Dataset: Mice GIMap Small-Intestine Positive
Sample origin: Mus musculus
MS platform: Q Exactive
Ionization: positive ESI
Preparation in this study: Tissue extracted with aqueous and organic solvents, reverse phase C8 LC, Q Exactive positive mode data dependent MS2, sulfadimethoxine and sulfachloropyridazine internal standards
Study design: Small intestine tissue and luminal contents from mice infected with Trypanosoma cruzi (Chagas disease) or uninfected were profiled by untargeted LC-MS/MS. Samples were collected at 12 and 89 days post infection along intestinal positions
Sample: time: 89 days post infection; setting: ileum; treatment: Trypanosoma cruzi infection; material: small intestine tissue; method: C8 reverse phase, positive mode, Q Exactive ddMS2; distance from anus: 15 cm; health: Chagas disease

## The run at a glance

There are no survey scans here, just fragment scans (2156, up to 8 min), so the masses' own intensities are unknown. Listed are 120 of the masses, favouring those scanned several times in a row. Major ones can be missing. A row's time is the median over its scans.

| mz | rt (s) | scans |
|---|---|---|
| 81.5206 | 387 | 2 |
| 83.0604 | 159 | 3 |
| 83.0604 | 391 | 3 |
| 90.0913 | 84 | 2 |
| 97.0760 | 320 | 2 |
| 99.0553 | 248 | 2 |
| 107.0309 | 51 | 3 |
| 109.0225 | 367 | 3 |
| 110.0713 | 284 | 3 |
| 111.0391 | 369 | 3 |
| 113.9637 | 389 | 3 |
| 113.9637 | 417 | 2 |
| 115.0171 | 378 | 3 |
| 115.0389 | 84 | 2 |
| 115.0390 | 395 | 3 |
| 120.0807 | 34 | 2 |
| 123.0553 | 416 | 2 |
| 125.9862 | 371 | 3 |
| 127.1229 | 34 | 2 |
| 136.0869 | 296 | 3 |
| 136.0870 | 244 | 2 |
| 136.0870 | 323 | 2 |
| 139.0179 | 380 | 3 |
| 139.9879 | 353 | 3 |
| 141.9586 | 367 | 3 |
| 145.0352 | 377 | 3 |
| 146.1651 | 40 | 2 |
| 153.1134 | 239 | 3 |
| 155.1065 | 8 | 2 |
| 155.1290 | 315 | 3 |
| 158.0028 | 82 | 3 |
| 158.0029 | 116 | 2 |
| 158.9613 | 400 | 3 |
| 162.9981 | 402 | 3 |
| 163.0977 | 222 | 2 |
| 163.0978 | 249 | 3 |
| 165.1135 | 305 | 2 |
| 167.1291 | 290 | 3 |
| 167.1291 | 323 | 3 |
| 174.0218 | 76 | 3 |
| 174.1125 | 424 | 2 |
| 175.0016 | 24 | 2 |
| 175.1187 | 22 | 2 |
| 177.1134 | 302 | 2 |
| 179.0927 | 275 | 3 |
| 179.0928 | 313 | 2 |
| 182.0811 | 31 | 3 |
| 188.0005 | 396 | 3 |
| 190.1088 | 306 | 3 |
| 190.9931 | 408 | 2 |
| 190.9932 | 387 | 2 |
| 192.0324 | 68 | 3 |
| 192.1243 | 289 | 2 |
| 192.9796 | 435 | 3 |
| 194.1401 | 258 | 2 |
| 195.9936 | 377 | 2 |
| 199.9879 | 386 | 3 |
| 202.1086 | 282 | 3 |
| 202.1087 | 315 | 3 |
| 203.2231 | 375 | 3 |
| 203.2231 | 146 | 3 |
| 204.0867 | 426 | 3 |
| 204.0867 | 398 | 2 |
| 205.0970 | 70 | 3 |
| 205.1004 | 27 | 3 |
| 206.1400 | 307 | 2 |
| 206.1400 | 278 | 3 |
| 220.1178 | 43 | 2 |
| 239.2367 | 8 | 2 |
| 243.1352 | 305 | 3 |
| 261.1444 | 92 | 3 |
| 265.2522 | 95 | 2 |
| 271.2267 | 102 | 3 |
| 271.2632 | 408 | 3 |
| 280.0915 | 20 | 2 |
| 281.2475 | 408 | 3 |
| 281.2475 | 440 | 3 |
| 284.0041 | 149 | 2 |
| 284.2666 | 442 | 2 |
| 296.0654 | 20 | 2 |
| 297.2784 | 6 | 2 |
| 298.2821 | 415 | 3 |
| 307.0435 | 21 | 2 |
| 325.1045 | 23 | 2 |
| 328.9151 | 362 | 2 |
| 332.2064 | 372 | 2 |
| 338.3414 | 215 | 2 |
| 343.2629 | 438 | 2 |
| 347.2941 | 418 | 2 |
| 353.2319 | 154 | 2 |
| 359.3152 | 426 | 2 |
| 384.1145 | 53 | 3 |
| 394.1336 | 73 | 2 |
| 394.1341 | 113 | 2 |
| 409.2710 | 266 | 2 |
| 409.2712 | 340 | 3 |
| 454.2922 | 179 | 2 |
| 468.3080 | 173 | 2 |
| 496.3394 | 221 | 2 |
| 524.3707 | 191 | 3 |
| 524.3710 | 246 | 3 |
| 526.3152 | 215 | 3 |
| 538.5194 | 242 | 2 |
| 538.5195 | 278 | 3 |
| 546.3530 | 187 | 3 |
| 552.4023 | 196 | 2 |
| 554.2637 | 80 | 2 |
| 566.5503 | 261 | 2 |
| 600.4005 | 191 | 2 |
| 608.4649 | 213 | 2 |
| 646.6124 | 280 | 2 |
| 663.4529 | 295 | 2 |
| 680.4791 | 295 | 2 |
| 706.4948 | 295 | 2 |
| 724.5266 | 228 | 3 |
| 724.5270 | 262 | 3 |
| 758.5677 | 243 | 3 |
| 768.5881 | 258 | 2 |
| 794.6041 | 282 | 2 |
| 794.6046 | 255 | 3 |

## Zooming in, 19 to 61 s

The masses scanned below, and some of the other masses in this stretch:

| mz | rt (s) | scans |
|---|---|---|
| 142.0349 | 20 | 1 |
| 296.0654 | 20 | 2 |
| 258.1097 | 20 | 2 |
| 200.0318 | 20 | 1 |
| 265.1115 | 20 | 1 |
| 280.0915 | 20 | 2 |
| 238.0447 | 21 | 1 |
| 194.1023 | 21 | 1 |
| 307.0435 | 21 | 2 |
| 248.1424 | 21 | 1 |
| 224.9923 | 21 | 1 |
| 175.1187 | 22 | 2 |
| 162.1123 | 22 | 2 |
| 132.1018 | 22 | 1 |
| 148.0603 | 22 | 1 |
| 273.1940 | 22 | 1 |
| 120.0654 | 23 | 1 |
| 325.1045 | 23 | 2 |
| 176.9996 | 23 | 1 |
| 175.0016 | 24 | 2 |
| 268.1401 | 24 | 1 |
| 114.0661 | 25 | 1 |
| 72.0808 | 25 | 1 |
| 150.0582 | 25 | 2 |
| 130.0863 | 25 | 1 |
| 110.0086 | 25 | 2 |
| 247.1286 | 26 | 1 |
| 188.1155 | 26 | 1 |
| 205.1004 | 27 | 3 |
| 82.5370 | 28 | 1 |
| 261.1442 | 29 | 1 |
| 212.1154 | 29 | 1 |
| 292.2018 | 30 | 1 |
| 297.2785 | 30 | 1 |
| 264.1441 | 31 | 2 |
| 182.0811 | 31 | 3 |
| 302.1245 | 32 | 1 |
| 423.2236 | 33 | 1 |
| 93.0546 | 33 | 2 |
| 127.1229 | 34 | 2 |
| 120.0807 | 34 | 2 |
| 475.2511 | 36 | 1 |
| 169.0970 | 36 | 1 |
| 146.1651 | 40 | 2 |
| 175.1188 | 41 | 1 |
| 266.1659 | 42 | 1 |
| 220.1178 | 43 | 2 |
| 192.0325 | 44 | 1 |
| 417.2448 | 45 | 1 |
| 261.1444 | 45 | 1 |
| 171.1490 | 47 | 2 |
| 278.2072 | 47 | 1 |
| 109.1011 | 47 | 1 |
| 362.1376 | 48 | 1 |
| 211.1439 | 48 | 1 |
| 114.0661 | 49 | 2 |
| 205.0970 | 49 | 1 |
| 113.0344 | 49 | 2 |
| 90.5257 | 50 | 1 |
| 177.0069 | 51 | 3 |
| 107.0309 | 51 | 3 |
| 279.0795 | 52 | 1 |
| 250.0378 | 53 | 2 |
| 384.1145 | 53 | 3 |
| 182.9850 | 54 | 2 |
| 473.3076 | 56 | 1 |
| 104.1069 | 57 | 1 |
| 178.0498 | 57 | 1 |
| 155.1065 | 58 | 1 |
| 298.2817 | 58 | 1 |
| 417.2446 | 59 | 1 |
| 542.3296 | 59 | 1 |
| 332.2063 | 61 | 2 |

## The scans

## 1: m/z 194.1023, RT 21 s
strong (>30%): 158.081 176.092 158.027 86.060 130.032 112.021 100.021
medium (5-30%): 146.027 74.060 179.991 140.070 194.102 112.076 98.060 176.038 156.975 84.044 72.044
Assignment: Likely formula C7H15NO5 ([M+H]+, ion C7H16NO5+).
Peak formulas, by exact mass:
- 72.044 C3H6NO+
- 74.060 C3H8NO+
- 84.044 C4H6NO+
- 86.060 C4H8NO+
- 98.060 C5H8NO+
- 112.076 C6H10NO+
- 140.070 C7H10NO2+ loss of 3 H2O
- 158.081 C7H12NO3+ loss of 2 H2O
- 176.092 C7H14NO4+ loss of H2O
- 194.102 C7H16NO5+ (precursor)
Ranked candidates for C7H15NO5 [M+H]+:
- N-Methylglucosamine, CNC(C=O)C(O)C(O)C(O)CO 0.10
- O=CC(NCCO)C(O)C(O)CO (in silico) 0.10
- RefChem:934833, CNC1C(O)OC(CO)C(O)C1O 0.05
- other 0.75

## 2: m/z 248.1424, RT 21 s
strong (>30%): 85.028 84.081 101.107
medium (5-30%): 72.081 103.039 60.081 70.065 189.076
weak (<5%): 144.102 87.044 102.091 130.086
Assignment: By mass alone: 101.107 C5H13N2+, 85.028 C4H5O2+, 84.081 C5H10N+, 72.081 C4H10N+, 70.065 C4H8N+, 60.081 C3H10N+. Formula candidates: C10H22N3O2S+, score 0.45.

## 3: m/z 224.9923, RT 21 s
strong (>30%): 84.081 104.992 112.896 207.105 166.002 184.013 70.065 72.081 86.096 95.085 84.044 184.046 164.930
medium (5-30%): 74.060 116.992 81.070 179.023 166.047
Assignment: No confident match or formula.

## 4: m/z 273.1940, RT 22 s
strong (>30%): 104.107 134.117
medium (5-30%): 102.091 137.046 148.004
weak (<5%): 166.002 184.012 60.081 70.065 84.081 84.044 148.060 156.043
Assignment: By mass alone: 134.117 C6H16NO2+, 104.107 C5H14NO+, 102.091 C5H12NO+.

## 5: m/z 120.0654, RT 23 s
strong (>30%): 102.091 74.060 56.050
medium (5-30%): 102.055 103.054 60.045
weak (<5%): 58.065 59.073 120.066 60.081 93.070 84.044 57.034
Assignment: Likely threonine, CC(O)C(N)C(=O)O (C4H9NO3, [M+H]+).

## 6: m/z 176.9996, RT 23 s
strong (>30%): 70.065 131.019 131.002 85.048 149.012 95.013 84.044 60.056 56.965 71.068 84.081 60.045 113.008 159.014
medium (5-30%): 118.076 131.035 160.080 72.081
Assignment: Unassigned.

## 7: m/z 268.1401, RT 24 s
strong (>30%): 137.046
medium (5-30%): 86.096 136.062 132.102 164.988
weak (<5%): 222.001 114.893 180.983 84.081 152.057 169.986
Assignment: Likely formula C11H17N5O3 ([M+H]+, ion C11H18N5O3+). Class: Carboxylic acids and derivatives.
Peak formulas, by exact mass:
- 86.096 C5H12N+
- 132.102 C6H14NO2+
- 136.062 C5H6N5+
- 137.046 C5H5N4O+

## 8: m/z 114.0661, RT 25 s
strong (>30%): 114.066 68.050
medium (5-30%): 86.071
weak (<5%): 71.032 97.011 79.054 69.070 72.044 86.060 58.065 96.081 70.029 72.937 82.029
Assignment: Composition C4H8N3O+; not identified further.

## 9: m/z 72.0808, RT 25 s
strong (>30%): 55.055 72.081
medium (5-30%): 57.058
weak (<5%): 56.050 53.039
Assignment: Composition C4H10N+; not identified further. Possibly formed in the source.
Peak formulas, by exact mass:
- 55.055 C4H7+ loss of NH3
- 56.050 C3H6N+ loss of CH4
- 72.081 C4H10N+ (precursor)

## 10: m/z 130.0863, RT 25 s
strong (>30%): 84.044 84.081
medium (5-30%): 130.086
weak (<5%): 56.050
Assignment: Tentatively Pipecolic acid, O=C(O)C1CCCCN1 (C6H11NO2, [M+H]+).
Peak formulas, by exact mass:
- 56.050 C3H6N+ loss of C3H6O2
- 84.044 C4H6NO+ loss of C2H6O
- 84.081 C5H10N+ loss of CH2O2
- 130.086 C6H12NO2+ (precursor)
Ranked candidates for C6H11NO2 [M+H]+:
- Pipecolic acid, O=C(O)C1CCCCN1 0.69
- other 0.31

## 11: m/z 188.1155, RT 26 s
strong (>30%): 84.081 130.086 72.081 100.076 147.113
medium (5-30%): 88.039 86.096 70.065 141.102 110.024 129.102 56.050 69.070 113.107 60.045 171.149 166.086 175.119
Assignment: By mass alone: 147.113 C6H15N2O2+, 141.102 C7H13N2O+, 130.086 C6H12NO2+, 129.102 C6H13N2O+, 113.107 C6H13N2+, 86.096 C5H12N+, 84.081 C5H10N+, 72.081 C4H10N+, 70.065 C4H8N+, 69.070 C5H9+, 56.050 C3H6N+.

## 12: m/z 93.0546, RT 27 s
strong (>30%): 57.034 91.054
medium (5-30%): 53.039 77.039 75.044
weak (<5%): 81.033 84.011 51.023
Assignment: Likely Glycerol, OCC(O)CO (C3H8O3, [M+H]+).
Peak formulas, by exact mass:
- 57.034 C3H5O+ loss of 2 H2O
- 75.044 C3H7O2+ loss of H2O
Ranked candidates for C3H8O3 [M+H]+:
- Glycerol, OCC(O)CO 0.75
- other 0.25

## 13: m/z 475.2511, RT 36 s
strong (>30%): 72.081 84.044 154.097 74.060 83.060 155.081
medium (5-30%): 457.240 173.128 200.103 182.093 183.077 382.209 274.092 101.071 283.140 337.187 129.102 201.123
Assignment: Likely formula C19H34N6O8 ([M+H]+, ion C19H35N6O8+).
Peak formulas, by exact mass:
- 72.081 C4H10N+
- 74.060 C3H8NO+
- 83.060 C4H7N2+
- 84.044 C4H6NO+
- 101.071 C4H9N2O+
- 129.102 C6H13N2O+
- 154.097 C7H12N3O+
- 155.081 C7H11N2O2+
- 173.128 C8H17N2O2+
- 182.093 C8H12N3O2+
- 183.077 C8H11N2O3+
- 200.103 C8H14N3O3+
- 201.123 C9H17N2O3+
- 274.092 C11H16NO7+
- 283.140 C12H19N4O4+
- 382.209 C17H28N5O5+ loss of C2H7NO3
- 457.240 C19H33N6O7+ loss of H2O
Ranked candidates for C19H34N6O8 [M+H]+:
- CC(NC(=O)C(N)CCC(N)=O)C(=O)NC(C(=O)NC(C(=O)NCC(=O)O)C(C)C)C(C)O 0.47
- other 0.53

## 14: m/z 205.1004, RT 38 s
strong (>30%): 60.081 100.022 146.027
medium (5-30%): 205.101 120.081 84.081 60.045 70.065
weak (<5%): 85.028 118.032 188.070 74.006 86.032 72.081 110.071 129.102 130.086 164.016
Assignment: Ion formula probably C8H17N2O2S+. Class: Carboxylic acids and derivatives.
Peak formulas, by exact mass:
- 60.045 C2H6NO+
- 60.081 C3H10N+
- 70.065 C4H8N+
- 84.081 C5H10N+
- 85.028 C4H5O2+
- 100.022 C4H6NS+
- 118.032 C4H8NOS+ loss of C4H9NO
- 120.081 C8H10N+
- 146.027 C5H8NO2S+ loss of C3H9N
- 205.101 C8H17N2O2S+ (precursor)
Ranked candidates for C8H17N2O2S [M]+:
- C[N+](C)(C)CC1NC(C(=O)O)CS1 (in silico) 0.17
- other 0.83

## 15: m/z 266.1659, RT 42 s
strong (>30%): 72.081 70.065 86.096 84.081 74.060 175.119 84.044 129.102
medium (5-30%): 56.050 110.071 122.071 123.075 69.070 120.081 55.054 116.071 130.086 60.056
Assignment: By mass alone: 129.102 C6H13N2O+, 122.071 C6H8N3+, 120.081 C8H10N+, 110.071 C5H8N3+, 86.096 C5H12N+, 84.081 C5H10N+, 72.081 C4H10N+, 70.065 C4H8N+, 69.070 C5H9+, 56.050 C3H6N+, 55.054 C4H7+.

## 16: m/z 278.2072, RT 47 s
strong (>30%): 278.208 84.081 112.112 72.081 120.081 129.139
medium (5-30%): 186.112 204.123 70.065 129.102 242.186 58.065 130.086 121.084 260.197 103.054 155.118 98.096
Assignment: Likely formula C12H27N3O4 ([M+H]+, ion C12H28N3O4+).
Peak formulas, by exact mass:
- 58.065 C3H8N+
- 70.065 C4H8N+
- 72.081 C4H10N+
- 84.081 C5H10N+
- 98.096 C6H12N+
- 103.054 C8H7+
- 112.112 C7H14N+
- 120.081 C8H10N+
- 129.102 C6H13N2O+
- 129.139 C7H17N2+
- 130.086 C6H12NO2+
- 186.112 C9H16NO3+
- 204.123 C9H18NO4+ loss of C3H10N2
- 242.186 C12H24N3O2+ loss of 2 H2O
- 260.197 C12H26N3O3+ loss of H2O
- 278.208 C12H28N3O4+ (precursor)

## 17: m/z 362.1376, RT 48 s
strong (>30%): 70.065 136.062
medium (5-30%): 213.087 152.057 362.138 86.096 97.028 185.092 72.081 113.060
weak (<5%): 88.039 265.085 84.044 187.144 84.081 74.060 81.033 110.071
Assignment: Likely formula C14H23N3O6S ([M+H]+, ion C14H24N3O6S+).
Peak formulas, by exact mass:
- 70.065 C4H8N+
- 72.081 C4H10N+
- 84.044 C4H6NO+
- 86.096 C5H12N+
- 88.039 C3H6NO2+
- 97.028 C5H5O2+
- 113.060 C6H9O2+
- 185.092 C8H13N2O3+
- 187.144 C9H19N2O2+
- 213.087 C9H13N2O4+
- 265.085 C9H17N2O5S+ loss of C5H7NO
- 362.138 C14H24N3O6S+ (precursor)
Ranked candidates for C14H23N3O6S [M+H]+:
- Pro-Asp-Met, CSCCC(NC(=O)C(CC(=O)O)NC(=O)C1CCCN1)C(=O)O 0.50
- other 0.50

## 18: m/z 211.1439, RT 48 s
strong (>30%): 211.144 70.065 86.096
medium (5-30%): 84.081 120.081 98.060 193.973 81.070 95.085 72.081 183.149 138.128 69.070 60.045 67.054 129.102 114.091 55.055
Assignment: Likely Cyclo(proline-leucine), CC(C)CC1NC(=O)C2CCCN2C1=O or a close isomer (C11H18N2O2, [M+H]+).
Peak formulas, by exact mass:
- 55.055 C4H7+
- 60.045 C2H6NO+
- 67.054 C5H7+
- 69.070 C5H9+
- 70.065 C4H8N+
- 72.081 C4H10N+
- 81.070 C6H9+
- 84.081 C5H10N+
- 86.096 C5H12N+
- 95.085 C7H11+
- 98.060 C5H8NO+
- 114.091 C6H12NO+ loss of C5H7NO
- 120.081 C8H10N+ loss of C3H9NO2
- 129.102 C6H13N2O+ loss of C5H6O
- 138.128 C9H16N+ loss of C2H3NO2
- 183.149 C10H19N2O+ loss of CO
- 211.144 C11H19N2O2+ (precursor)
Ranked candidates for C11H18N2O2 [M+H]+:
- Cyclo(proline-leucine), CC(C)CC1NC(=O)C2CCCN2C1=O 0.35
- other 0.65

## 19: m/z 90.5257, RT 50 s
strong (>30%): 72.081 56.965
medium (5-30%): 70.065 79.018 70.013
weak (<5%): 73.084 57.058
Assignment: Unknown.

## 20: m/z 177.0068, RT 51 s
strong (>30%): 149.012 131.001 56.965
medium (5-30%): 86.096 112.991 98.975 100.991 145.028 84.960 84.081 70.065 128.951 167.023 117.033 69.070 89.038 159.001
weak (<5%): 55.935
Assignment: Probably not a sample metabolite as such: calcium adduct ion, CaC4H9O5+.

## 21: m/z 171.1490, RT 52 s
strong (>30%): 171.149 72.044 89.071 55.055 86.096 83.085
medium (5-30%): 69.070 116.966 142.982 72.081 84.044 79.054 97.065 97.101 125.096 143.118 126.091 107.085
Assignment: Likely formula C9H18N2O ([M+H]+, ion C9H19N2O+).
Peak formulas, by exact mass:
- 55.055 C4H7+
- 69.070 C5H9+
- 72.044 C3H6NO+ loss of C6H13N
- 72.081 C4H10N+ loss of C5H9NO
- 79.054 C6H7+
- 83.085 C6H11+ loss of C3H8N2O
- 84.044 C4H6NO+ loss of C5H13N
- 86.096 C5H12N+ loss of C4H7NO
- 89.071 C3H9N2O+ loss of C6H10
- 97.065 C6H9O+ loss of C3H10N2
- 97.101 C7H13+ loss of C2H6N2O
- 107.085 C8H11+
- 125.096 C8H13O+ loss of CH6N2
- 126.091 C7H12NO+ loss of C2H7N
- 143.118 C7H15N2O+ loss of C2H4
- 171.149 C9H19N2O+ (precursor)
Ranked candidates for C9H18N2O [M+H]+:
- 3-Cyclohexyl-1,1-dimethylurea, CN(C)C(=O)NC1CCCCC1 0.20
- other 0.80

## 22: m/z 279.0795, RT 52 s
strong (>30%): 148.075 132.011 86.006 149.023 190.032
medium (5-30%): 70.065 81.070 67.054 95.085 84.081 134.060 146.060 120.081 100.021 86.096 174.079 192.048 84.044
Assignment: Likely O=C(O)C1CSC(Cc2c[nH]c3ccc(O)cc23)N1 (C13H14N2O3S, [M+H]+).
Peak formulas, by exact mass:
- 67.054 C5H7+
- 70.065 C4H8N+
- 81.070 C6H9+
- 84.044 C4H6NO+
- 84.081 C5H10N+
- 86.006 C3H4NS+
- 95.085 C7H11+
- 100.021 C4H6NS+
- 120.081 C8H10N+
- 132.011 C4H6NO2S+ from *C1NC(C(=O)O)CS1
- 134.060 C8H8NO+ from *c1c[nH]c2ccc(O)cc12
- 146.060 C9H8NO+ from *Cc1c[nH]c2ccc(O)cc12
- 148.075 C9H10NO+ from *Cc1c[nH]c2ccc(O)cc12
- 149.023 C8H5O3+
- 174.079 C10H10N2O+•
- 190.032 C10H8NOS+ loss of C3H7NO2
- 192.048 C10H10NOS+ loss of C3H5NO2
Ranked candidates for C13H14N2O3S [M+H]+:
- O=C(O)C1CSC(Cc2c[nH]c3ccc(O)cc23)N1 0.71
- other 0.29

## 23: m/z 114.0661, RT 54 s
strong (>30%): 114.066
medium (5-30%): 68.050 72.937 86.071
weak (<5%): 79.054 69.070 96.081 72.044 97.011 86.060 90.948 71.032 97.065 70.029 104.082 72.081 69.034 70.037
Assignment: Composition C4H8N3O+; not identified further.

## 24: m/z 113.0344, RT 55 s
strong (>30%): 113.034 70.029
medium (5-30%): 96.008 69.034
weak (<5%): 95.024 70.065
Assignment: [M+H]+ of C4H4N2O2; a weak lead is Uracil, O=c1cc[nH]c(=O)[nH]1 or something close to it. Class: Diazines.
Peak formulas, by exact mass:
- 70.029 C3H4NO+ loss of HNCO
- 95.024 C4H3N2O+ loss of H2O
- 96.008 C4H2NO2+ loss of NH3
- 113.034 C4H5N2O2+ (precursor)
Ranked candidates for C4H4N2O2 [M+H]+:
- Uracil, O=c1cc[nH]c(=O)[nH]1 0.40
- other 0.60

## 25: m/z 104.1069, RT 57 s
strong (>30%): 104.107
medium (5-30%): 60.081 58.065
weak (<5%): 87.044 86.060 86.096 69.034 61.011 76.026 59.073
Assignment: [M]+ of C5H14NO; a weak lead is Choline, C[N+](C)(C)CCO or something close to it.
Peak formulas, by exact mass:
- 58.065 C3H8N+ loss of C2H6O
- 60.081 C3H10N+ loss of C2H4O
- 86.096 C5H12N+ loss of H2O
- 104.107 C5H14NO+ (precursor)
Ranked candidates for C5H14NO [M]+:
- Choline, C[N+](C)(C)CCO 0.47
- other 0.53

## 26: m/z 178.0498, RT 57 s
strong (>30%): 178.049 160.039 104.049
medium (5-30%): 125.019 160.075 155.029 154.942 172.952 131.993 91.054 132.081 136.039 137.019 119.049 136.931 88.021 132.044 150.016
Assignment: Ion formula probably C9H8NO3+.

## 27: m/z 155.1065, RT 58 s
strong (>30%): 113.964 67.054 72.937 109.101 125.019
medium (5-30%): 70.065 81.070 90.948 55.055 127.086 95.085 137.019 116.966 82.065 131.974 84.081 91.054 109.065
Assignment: Losses from the precursor: CH2O2 to 109.101, C2H4O2 to 95.085. By mass alone: 127.086 C6H11N2O+, 109.101 C8H13+, 109.065 C7H9O+, 95.085 C7H11+, 84.081 C5H10N+, 82.065 C5H8N+, 81.070 C6H9+, 67.054 C5H7+, 55.055 C4H7+.

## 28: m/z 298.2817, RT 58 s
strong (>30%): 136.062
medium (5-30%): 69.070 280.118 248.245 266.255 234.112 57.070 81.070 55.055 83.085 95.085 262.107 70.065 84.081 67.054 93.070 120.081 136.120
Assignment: Ion formula probably C19H37O2+. What was isolated is the M+1 isotope of that ion.

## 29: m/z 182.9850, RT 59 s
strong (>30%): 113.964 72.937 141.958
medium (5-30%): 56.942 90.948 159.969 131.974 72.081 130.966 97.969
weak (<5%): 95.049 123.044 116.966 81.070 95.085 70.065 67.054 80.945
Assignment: Likely inorganic or metal-containing ion.

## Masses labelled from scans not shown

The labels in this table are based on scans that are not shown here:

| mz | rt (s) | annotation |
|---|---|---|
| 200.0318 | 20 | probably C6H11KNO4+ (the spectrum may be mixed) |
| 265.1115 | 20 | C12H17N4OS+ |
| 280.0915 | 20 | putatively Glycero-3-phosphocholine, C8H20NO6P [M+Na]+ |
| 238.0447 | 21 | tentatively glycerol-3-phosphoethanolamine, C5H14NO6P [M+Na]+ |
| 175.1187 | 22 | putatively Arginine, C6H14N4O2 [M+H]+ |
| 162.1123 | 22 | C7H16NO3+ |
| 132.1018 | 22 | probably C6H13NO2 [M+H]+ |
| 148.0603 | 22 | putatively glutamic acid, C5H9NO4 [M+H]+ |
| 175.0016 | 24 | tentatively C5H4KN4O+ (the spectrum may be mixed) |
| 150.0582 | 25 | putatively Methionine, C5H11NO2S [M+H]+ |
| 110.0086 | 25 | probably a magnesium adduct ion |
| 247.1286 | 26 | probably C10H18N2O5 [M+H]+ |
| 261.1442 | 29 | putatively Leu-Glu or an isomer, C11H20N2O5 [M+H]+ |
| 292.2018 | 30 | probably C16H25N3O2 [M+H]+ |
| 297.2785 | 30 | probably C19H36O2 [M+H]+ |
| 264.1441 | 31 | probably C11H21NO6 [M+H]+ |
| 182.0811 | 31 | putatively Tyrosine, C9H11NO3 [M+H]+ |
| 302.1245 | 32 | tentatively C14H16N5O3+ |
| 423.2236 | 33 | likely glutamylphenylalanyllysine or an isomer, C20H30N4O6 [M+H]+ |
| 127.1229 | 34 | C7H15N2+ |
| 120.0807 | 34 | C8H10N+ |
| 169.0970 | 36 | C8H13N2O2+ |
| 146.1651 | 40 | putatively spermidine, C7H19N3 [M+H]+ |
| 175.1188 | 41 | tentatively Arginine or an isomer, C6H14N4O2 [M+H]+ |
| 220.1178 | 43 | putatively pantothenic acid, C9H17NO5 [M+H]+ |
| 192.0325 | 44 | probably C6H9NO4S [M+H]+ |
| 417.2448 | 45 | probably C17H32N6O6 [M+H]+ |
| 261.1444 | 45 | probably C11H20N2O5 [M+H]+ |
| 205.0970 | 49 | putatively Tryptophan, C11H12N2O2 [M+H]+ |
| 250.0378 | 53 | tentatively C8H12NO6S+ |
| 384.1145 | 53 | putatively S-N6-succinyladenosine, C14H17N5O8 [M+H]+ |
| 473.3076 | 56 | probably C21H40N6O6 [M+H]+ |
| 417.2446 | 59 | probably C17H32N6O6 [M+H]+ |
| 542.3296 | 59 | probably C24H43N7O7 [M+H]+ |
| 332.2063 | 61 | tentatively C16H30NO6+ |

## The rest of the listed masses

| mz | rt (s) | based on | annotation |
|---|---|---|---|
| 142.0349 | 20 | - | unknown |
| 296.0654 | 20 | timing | probably [M+K]+ of the molecule that gives 280.0915 (putatively Glycero-3-phosphocholine) |
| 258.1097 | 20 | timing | probably [M+H]+ of the molecule that gives 280.0915 (putatively Glycero-3-phosphocholine) |
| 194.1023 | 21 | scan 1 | probably C7H15NO5 [M+H]+ |
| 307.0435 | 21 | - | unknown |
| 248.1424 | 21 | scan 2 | unknown |
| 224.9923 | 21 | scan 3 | unknown |
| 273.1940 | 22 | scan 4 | unknown |
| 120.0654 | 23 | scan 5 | likely threonine, C4H9NO3 [M+H]+ |
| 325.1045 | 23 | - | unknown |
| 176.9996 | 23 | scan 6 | unknown |
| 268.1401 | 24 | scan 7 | probably C11H17N5O3 [M+H]+ |
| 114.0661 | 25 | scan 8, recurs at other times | probably C4H8N3O+ (perhaps background, or a peak's tail) |
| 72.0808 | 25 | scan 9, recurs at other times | C4H10N+ (perhaps background, or a peak's tail) |
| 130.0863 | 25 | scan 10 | tentatively Pipecolic acid, C6H11NO2 [M+H]+ |
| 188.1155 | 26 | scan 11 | unknown |
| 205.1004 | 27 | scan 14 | tentatively C8H17N2O2S+ |
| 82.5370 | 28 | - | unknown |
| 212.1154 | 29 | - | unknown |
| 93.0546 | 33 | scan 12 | likely Glycerol, C3H8O3 [M+H]+ |
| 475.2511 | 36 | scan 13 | probably C19H34N6O8 [M+H]+ |
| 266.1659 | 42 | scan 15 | unknown |
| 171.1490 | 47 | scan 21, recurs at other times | probably C9H18N2O [M+H]+ (perhaps background, or a peak's tail) |
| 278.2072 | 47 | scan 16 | probably C12H27N3O4 [M+H]+ |
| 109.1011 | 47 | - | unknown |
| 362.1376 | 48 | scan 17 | probably C14H23N3O6S [M+H]+ |
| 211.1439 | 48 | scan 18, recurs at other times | likely Cyclo(proline-leucine) or an isomer, C11H18N2O2 [M+H]+ (perhaps background, or a peak's tail) |
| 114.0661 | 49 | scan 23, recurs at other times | probably C4H8N3O+ (perhaps background, or a peak's tail) |
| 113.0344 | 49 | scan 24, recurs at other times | tentatively Uracil or an isomer, C4H4N2O2 [M+H]+ (perhaps background, or a peak's tail) |
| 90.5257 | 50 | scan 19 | unknown |
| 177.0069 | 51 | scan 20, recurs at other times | probably a calcium adduct ion (perhaps background, or a peak's tail) |
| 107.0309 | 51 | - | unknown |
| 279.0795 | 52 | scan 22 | likely O=C(O)C1CSC(Cc2c[nH]c3ccc(O)cc23)N1, C13H14N2O3S [M+H]+ |
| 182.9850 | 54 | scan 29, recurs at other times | probably an inorganic or metal-containing ion (perhaps background, or a peak's tail) |
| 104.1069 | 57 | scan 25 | tentatively Choline or an isomer, C5H14NO [M]+ |
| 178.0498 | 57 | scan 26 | tentatively C9H8NO3+ |
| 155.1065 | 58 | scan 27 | unknown |
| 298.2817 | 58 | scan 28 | perhaps an isotope peak of C19H37O2+ |

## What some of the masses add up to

- At 20 s, 3 masses probably come from one molecule, putatively Glycero-3-phosphocholine (C8H20NO6P): 280.0915 [M+Na]+, 258.1097 [M+H]+ and 296.0654 [M+K]+.